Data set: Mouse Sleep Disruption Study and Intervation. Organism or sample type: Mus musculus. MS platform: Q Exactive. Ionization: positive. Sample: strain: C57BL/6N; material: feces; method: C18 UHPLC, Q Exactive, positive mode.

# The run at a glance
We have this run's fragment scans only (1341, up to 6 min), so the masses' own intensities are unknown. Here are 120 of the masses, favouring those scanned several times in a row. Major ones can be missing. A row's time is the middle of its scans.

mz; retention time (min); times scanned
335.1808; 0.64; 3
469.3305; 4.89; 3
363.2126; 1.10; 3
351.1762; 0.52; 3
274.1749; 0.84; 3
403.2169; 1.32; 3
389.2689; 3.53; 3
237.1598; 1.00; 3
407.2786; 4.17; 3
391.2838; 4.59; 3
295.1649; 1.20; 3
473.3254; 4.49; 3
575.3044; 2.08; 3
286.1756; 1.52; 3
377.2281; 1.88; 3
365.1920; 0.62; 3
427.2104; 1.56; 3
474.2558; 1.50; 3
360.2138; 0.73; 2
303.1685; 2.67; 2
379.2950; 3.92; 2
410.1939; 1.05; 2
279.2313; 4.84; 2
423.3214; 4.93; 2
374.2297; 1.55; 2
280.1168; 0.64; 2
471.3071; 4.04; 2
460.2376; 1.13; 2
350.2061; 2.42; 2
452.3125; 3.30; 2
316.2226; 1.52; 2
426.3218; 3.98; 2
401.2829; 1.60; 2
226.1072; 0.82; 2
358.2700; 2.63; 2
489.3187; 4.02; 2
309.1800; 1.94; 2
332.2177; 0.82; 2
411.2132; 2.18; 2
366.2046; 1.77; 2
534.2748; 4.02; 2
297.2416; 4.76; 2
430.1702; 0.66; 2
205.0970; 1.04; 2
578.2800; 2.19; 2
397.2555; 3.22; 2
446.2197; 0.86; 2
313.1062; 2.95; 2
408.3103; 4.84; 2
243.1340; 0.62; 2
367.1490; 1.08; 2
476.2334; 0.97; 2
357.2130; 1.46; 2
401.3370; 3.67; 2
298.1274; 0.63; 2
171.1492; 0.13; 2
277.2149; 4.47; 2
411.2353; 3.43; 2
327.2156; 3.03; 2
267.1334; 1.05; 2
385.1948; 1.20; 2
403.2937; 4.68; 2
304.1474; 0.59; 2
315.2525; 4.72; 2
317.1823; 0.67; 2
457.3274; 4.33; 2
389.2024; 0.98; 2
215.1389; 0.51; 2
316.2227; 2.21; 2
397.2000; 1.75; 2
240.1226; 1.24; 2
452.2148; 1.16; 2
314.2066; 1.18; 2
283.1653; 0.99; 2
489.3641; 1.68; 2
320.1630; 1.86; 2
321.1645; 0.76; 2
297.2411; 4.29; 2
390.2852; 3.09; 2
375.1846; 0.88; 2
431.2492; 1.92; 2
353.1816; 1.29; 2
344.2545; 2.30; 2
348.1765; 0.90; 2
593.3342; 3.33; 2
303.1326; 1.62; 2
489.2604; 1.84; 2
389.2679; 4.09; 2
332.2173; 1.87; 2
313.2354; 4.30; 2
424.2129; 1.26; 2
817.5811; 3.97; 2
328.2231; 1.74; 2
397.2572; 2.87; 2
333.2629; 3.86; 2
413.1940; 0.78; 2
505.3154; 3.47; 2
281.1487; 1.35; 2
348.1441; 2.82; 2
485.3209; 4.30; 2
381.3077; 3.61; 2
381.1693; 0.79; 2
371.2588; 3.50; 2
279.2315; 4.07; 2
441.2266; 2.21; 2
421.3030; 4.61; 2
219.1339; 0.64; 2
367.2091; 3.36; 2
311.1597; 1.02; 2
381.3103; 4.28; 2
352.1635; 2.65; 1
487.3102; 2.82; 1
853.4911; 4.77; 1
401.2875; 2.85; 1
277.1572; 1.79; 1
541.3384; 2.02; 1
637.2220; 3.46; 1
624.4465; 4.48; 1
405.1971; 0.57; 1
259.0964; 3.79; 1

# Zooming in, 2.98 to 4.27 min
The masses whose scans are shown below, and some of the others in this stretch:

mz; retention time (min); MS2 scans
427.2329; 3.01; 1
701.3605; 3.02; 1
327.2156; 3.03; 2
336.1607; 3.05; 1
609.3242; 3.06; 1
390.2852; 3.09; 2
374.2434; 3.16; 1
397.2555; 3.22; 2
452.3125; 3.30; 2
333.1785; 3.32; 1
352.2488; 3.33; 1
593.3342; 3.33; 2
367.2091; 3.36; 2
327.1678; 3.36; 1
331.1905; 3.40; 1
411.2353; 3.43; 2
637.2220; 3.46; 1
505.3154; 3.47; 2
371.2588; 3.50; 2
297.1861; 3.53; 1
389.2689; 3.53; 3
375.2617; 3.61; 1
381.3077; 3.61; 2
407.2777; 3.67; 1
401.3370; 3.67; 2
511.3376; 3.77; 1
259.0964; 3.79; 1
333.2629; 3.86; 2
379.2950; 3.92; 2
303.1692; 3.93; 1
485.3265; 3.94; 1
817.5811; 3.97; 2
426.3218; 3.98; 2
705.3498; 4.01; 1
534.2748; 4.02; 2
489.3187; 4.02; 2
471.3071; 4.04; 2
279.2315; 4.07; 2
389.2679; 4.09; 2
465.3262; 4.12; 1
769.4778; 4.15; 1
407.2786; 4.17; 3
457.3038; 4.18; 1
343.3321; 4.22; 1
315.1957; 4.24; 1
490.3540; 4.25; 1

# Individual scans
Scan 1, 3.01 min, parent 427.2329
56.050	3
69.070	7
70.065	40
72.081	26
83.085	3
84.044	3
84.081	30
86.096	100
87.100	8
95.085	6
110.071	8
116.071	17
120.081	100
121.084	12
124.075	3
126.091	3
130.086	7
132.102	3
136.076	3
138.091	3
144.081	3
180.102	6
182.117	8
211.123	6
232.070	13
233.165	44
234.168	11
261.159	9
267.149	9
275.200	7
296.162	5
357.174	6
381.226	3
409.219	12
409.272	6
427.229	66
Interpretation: Candidate ion formulas, none certain: C23H31N4O4+ 0.72. The first would be C23H30N4O4 as [M+H]+. Under C23H31N4O4+: fragments: 296.162 C14H22N3O4+, 275.200 C18H27O2+, 267.149 C17H19N2O+, 261.159 C15H21N2O2+, 233.165 C14H21N2O+, 232.070 C11H10N3O3+, 211.123 C14H15N2+, 182.117 C10H16NO2+, 180.102 C10H14NO2+, 116.071 C5H10NO2+, 110.071 C5H8N3+, 95.085 C7H11+, 86.096 C5H12N+, 84.081 C5H10N+, 72.081 C4H10N+, 70.065 C4H8N+, 69.070 C5H9+.

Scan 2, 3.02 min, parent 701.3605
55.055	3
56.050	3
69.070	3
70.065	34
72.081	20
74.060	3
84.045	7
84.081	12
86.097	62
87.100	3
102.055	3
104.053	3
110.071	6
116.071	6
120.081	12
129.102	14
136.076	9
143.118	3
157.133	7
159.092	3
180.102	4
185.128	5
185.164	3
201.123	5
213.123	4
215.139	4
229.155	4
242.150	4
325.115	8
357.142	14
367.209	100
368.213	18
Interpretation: By mass alone: 116.071 C5H10NO2+, 86.097 C5H12N+, 84.081 C5H10N+, 84.045 C4H6NO+, 72.081 C4H10N+, 70.065 C4H8N+.

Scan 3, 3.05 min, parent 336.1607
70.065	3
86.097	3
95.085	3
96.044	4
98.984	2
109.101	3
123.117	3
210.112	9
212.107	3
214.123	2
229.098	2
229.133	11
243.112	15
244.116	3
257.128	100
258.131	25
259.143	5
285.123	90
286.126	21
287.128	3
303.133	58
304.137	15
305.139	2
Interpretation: Reads as metal adduct ion.

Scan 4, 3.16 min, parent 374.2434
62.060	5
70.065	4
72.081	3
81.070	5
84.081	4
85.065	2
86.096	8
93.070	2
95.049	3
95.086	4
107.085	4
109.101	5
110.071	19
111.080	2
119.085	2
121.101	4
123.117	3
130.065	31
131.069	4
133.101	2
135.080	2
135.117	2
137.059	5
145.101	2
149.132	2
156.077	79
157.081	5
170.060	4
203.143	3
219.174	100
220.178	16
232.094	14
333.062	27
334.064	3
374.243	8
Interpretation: Ion C21H32N3O3+, likely [M+H]+ of C21H31N3O3; structure open. Likely class: Carboxylic acids and derivatives.
Peak formulas, by exact mass: 62.060 C2H8NO+; 81.070 C6H9+; 86.096 C5H12N+; 95.086 C7H11+; 109.101 C8H13+; 110.071 C5H8N3+; 130.065 C9H8N+; 137.059 C8H9O2+; 156.077 C6H10N3O2+; 170.060 C11H8NO+; 219.174 C15H23O+; 374.243 C21H32N3O3+ (precursor)
Chance of each structure for C21H31N3O3 [M+H]+: 0.20 CC(C)(C)c1cc(CNC(Cc2cnc[nH]2)C(=O)O)cc(C(C)(C)C)c1O (in silico); 0.80 other

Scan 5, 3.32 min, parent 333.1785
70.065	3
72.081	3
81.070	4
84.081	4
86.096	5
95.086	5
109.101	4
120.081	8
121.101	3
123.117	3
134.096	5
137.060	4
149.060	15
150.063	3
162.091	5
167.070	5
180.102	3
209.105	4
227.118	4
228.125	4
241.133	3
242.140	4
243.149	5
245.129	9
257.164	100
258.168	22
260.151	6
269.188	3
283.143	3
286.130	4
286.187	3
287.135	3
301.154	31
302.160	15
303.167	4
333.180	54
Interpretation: Ion C18H25N2O4+, likely [M+H]+ of C18H24N2O4; structure open.
Peak formulas, by exact mass: 84.081 C5H10N+; 86.096 C5H12N+; 95.086 C7H11+; 109.101 C8H13+; 134.096 C9H12N+; 137.060 C8H9O2+; 149.060 C9H9O2+; 162.091 C10H12NO+; 167.070 C9H11O3+; 243.149 C15H19N2O+; 245.129 C14H17N2O2+; 257.164 C16H21N2O+; 301.154 C17H21N2O3+; 333.180 C18H25N2O4+ (precursor)

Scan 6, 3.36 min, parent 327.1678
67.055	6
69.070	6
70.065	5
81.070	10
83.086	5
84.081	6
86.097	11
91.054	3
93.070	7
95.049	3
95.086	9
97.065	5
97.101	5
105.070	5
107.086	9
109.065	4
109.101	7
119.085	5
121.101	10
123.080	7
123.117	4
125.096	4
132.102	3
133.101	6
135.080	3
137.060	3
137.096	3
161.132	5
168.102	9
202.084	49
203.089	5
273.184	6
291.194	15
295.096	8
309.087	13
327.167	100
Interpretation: By mass alone: 161.132 C12H17+, 133.101 C10H13+, 123.117 C9H15+, 121.101 C9H13+, 119.085 C9H11+, 109.101 C8H13+, 109.065 C7H9O+, 107.086 C8H11+, 105.070 C8H9+, 97.101 C7H13+, 95.086 C7H11+, 95.049 C6H7O+, 93.070 C7H9+, 91.054 C7H7+, 86.097 C5H12N+, 84.081 C5H10N+, 83.086 C6H11+, 81.070 C6H9+, 70.065 C4H8N+, 69.070 C5H9+, 67.055 C5H7+.

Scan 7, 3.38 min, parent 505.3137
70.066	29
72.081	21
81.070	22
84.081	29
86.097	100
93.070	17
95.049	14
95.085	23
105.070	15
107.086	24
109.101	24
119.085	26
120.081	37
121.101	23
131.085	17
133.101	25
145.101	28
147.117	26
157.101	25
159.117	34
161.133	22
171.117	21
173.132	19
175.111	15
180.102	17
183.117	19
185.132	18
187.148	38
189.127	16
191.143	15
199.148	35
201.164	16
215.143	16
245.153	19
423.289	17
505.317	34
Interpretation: Best formula C28H39F3N4O as [M+H]+; not identified further.
Peak formulas, by exact mass: 70.066 C4H8N+; 72.081 C4H10N+; 81.070 C6H9+; 84.081 C5H10N+; 86.097 C5H12N+; 95.049 C6H7O+; 95.085 C7H11+; 107.086 C8H11+; 109.101 C8H13+; 119.085 C9H11+; 121.101 C9H13+; 131.085 C10H11+; 133.101 C10H13+; 145.101 C11H13+; 147.117 C11H15+; 157.101 C12H13+; 159.117 C12H15+; 173.132 C13H17+; 175.111 C12H15O+; 183.117 C14H15+; 185.132 C14H17+; 187.148 C14H19+; 189.127 C13H17O+; 191.143 C13H19O+; 215.143 C15H19O+; 245.153 C14H19N3O+•; 423.289 C26H36FN4+; 505.317 C28H40F3N4O+ (precursor)

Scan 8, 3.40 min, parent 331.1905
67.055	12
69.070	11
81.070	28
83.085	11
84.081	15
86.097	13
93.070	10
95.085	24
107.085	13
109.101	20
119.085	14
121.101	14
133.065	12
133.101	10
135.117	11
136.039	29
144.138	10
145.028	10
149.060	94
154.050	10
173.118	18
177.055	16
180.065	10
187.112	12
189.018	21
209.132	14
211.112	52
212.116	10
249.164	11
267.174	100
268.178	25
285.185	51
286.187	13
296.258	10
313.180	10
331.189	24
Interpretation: Level 4: C20H27O4+.
Peak formulas, by exact mass: 67.055 C5H7+; 69.070 C5H9+; 81.070 C6H9+; 83.085 C6H11+; 93.070 C7H9+; 95.085 C7H11+; 107.085 C8H11+; 109.101 C8H13+; 119.085 C9H11+; 121.101 C9H13+; 133.065 C9H9O+; 133.101 C10H13+; 135.117 C10H15+; 145.028 C9H5O2+; 149.060 C9H9O2+; 173.118 C9H17O3+; 177.055 C10H9O3+; 187.112 C13H15O+; 209.132 C16H17+; 211.112 C15H15O+; 249.164 C19H21+; 267.174 C19H23O+; 285.185 C19H25O2+; 313.180 C20H25O3+; 331.189 C20H27O4+ (precursor)

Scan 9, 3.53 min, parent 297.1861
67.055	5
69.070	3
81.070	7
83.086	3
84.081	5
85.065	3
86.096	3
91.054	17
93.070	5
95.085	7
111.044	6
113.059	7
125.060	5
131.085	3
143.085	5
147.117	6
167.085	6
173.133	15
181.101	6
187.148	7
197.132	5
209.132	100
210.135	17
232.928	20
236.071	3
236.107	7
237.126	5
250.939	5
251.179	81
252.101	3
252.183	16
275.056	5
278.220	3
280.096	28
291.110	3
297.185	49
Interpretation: Composition C20H25O2+; not identified further.
Peak formulas, by exact mass: 67.055 C5H7+; 81.070 C6H9+; 91.054 C7H7+; 93.070 C7H9+; 95.085 C7H11+; 111.044 C6H7O2+; 113.059 C6H9O2+; 125.060 C7H9O2+; 143.085 C11H11+; 147.117 C11H15+; 167.085 C13H11+; 173.133 C13H17+; 181.101 C14H13+; 187.148 C14H19+; 197.132 C15H17+; 209.132 C16H17+; 237.126 C17H17O+; 251.179 C19H23+; 297.185 C20H25O2+ (precursor)
Chance of each structure for C20H24O2 [M+H]+: 0.29 CC(C)c1ccc2c(c1)CCC1C3=C(CCC21C)C(=O)OC3; 0.71 other

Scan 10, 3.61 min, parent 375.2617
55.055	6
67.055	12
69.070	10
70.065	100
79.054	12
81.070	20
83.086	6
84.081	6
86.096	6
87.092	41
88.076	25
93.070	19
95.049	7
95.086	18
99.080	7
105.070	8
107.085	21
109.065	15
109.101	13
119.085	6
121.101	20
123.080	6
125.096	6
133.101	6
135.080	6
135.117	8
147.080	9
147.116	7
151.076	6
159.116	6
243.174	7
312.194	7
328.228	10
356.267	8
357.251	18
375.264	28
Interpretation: Composition C22H35N2O3+; not identified further.
Peak formulas, by exact mass: 55.055 C4H7+; 67.055 C5H7+; 69.070 C5H9+; 70.065 C4H8N+; 79.054 C6H7+; 81.070 C6H9+; 83.086 C6H11+; 84.081 C5H10N+; 86.096 C5H12N+; 87.092 C4H11N2+; 88.076 C4H10NO+; 93.070 C7H9+; 95.049 C6H7O+; 95.086 C7H11+; 99.080 C6H11O+; 105.070 C8H9+; 107.085 C8H11+; 109.065 C7H9O+; 109.101 C8H13+; 119.085 C9H11+; 121.101 C9H13+; 123.080 C8H11O+; 125.096 C8H13O+; 133.101 C10H13+; 135.080 C9H11O+; 135.117 C10H15+; 147.080 C10H11O+; 147.116 C11H15+; 151.076 C9H11O2+; 159.116 C12H15+; 243.174 C17H23O+; 312.194 C20H26NO2+; 328.228 C21H30NO2+; 375.264 C22H35N2O3+ (precursor)

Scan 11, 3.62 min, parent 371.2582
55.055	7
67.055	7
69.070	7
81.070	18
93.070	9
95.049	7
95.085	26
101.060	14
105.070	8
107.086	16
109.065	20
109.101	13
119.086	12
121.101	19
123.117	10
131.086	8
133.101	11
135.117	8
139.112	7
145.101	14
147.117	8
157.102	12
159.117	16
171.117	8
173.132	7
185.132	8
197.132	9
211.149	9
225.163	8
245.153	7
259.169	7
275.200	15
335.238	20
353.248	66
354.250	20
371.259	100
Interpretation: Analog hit: ChenoDeoxyCholic acid | CC(CCC(=O)O)C1CCC2C3C(O)CC4CC(O)CCC4(C)C3CCC12C | [M+H-H2O]+ | delta -4.0313 | -H4. 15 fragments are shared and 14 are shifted. That gives C24H35O3+. The formula is firmer than the structure.
Peak formulas, by exact mass: 67.055 C5H7+; 69.070 C5H9+; 81.070 C6H9+; 93.070 C7H9+; 95.085 C7H11+; 105.070 C8H9+; 107.086 C8H11+; 109.101 C8H13+; 119.086 C9H11+; 121.101 C9H13+; 123.117 C9H15+; 131.086 C10H11+; 133.101 C10H13+; 135.117 C10H15+; 145.101 C11H13+; 147.117 C11H15+; 157.102 C12H13+; 159.117 C12H15+; 171.117 C13H15+; 173.132 C13H17+; 185.132 C14H17+; 197.132 C15H17+; 211.149 C16H19+; 225.163 C17H21+; 275.200 C18H27O2+; 335.238 C24H31O+; 353.248 C24H33O2+; 371.259 C24H35O3+ (precursor)

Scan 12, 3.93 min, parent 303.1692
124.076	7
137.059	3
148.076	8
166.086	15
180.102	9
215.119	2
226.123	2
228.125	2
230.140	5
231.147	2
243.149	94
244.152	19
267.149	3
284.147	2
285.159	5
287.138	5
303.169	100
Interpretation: Composition C17H23N2O3+; not identified further.
Peak formulas, by exact mass: 124.076 C7H10NO+; 148.076 C9H10NO+; 166.086 C9H12NO2+; 180.102 C10H14NO2+; 243.149 C15H19N2O+; 285.159 C17H21N2O2+; 287.138 C16H19N2O3+; 303.169 C17H23N2O3+ (precursor)

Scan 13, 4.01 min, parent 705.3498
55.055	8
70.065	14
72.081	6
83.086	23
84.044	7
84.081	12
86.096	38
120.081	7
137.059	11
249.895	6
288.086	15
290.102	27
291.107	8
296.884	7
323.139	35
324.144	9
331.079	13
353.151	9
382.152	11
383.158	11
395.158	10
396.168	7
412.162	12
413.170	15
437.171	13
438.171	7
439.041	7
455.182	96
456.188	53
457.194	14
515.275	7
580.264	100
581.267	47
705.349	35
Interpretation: By mass alone: 86.096 C5H12N+, 84.081 C5H10N+, 84.044 C4H6NO+, 83.086 C6H11+, 72.081 C4H10N+, 70.065 C4H8N+, 55.055 C4H7+.

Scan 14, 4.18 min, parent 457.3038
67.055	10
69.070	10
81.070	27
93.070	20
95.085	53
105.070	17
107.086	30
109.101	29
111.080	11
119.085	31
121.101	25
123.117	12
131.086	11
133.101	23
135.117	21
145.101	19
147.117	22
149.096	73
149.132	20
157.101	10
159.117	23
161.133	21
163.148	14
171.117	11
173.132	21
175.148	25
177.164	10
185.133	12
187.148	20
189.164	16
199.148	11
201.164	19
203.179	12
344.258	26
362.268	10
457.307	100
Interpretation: Best formula C27H40N2O4 as [M+H]+; not identified further.
Peak formulas, by exact mass: 67.055 C5H7+; 69.070 C5H9+; 81.070 C6H9+; 93.070 C7H9+; 95.085 C7H11+; 105.070 C8H9+; 107.086 C8H11+; 109.101 C8H13+; 111.080 C7H11O+; 119.085 C9H11+; 121.101 C9H13+; 123.117 C9H15+; 131.086 C10H11+; 133.101 C10H13+; 135.117 C10H15+; 145.101 C11H13+; 147.117 C11H15+; 149.096 C10H13O+; 149.132 C11H17+; 157.101 C12H13+; 159.117 C12H15+; 161.133 C12H17+; 163.148 C12H19+; 171.117 C13H15+; 173.132 C13H17+; 175.148 C13H19+; 177.164 C13H21+; 185.133 C14H17+; 187.148 C14H19+; 189.164 C14H21+; 199.148 C15H19+; 201.164 C15H21+; 203.179 C15H23+; 344.258 C22H34NO2+; 362.268 C22H36NO3+; 457.307 C27H41N2O4+ (precursor)

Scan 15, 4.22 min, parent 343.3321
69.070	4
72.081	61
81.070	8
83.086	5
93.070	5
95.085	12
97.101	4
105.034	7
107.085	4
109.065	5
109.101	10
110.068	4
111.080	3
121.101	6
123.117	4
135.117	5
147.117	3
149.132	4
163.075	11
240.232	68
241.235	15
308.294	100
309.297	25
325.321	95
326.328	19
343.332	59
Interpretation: Ion C20H43N2O2+, likely [M+H]+ of C20H42N2O2; structure open.
Peak formulas, by exact mass: 72.081 C4H10N+; 81.070 C6H9+; 83.086 C6H11+; 93.070 C7H9+; 95.085 C7H11+; 109.065 C7H9O+; 109.101 C8H13+; 121.101 C9H13+; 135.117 C10H15+; 240.232 C15H30NO+; 308.294 C20H38NO+; 325.321 C20H41N2O+; 343.332 C20H43N2O2+ (precursor)
Chance of each structure for C20H42N2O2 [M+H]+: 0.04 CCCCCCCC(O)CCCCCCCC(=O)NCCCCN (in silico); 0.03 CCCCCCCCC(O)CCCCCCC(=O)NCCCCN (in silico); 0.03 CCCCCCCCCC(O)CCCCCC(=O)NCCCCN (in silico); 0.03 NCCCCNC(=O)CCCCCCCCCCCCCCCO (in silico); 0.87 other

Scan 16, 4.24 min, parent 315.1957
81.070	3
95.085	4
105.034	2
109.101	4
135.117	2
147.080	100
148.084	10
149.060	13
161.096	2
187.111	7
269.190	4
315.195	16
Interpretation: Ion C20H27O3+, likely [M+H]+ of C20H26O3; structure open.
Peak formulas, by exact mass: 109.101 C8H13+; 147.080 C10H11O+; 149.060 C9H9O2+; 187.111 C13H15O+; 315.195 C20H27O3+ (precursor)
Chance of each structure for C20H26O3 [M+H]+: 0.30 CC(C)c1ccc2c(c1)C(=O)CC1C(C)(C(=O)O)CCCC21C; 0.04 C=C(C)c1ccc2c(c1)CCC1C(C)(CCCC1(C)C(=O)O)O2; 0.03 12-Oxograndiflorenic acid, C=C1CC23CCC4C(C)(C(=O)O)CCCC4(C)C2=CC(=O)C1C3; 0.63 other

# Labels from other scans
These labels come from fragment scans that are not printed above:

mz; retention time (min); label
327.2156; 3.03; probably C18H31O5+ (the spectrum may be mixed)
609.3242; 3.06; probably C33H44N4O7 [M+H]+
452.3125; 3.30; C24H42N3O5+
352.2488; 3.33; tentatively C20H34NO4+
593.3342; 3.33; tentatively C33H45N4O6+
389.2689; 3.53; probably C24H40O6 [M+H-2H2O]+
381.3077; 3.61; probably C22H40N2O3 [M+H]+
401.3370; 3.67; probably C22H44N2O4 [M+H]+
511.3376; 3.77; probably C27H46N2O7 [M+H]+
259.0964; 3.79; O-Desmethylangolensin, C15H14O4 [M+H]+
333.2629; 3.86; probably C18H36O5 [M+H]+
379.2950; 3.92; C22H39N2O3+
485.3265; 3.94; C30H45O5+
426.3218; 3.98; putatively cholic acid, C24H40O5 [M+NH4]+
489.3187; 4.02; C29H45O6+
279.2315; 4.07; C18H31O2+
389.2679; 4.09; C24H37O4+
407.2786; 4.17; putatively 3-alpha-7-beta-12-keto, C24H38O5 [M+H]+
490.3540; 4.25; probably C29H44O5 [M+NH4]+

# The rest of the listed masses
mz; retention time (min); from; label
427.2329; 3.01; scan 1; unlabelled
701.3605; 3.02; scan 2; unlabelled
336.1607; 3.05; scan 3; probably a metal adduct ion
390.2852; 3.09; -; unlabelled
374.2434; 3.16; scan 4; probably C21H31N3O3 [M+H]+
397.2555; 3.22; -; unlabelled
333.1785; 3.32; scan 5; probably C18H24N2O4 [M+H]+
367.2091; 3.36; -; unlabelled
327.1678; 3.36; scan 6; unlabelled
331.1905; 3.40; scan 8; C20H27O4+
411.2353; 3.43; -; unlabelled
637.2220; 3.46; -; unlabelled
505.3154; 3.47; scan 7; probably C28H39F3N4O [M+H]+
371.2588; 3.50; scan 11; C24H35O3+
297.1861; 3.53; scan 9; C20H25O2+
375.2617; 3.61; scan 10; C22H35N2O3+
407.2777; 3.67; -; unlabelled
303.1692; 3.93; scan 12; C17H23N2O3+
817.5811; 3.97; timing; probably [2M+H]+ of the molecule that gives 426.3218 (putatively cholic acid)
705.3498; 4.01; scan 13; unlabelled
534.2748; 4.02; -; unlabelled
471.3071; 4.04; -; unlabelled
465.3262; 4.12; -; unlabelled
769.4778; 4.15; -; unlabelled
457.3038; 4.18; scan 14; probably C27H40N2O4 [M+H]+
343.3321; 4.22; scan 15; probably C20H42N2O2 [M+H]+
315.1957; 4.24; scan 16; probably C20H26O3 [M+H]+

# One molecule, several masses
- At 3.98 min, 2 masses probably come from one molecule, putatively cholic acid (C24H40O5): 426.3218 [M+NH4]+ and 817.5811 [2M+H]+.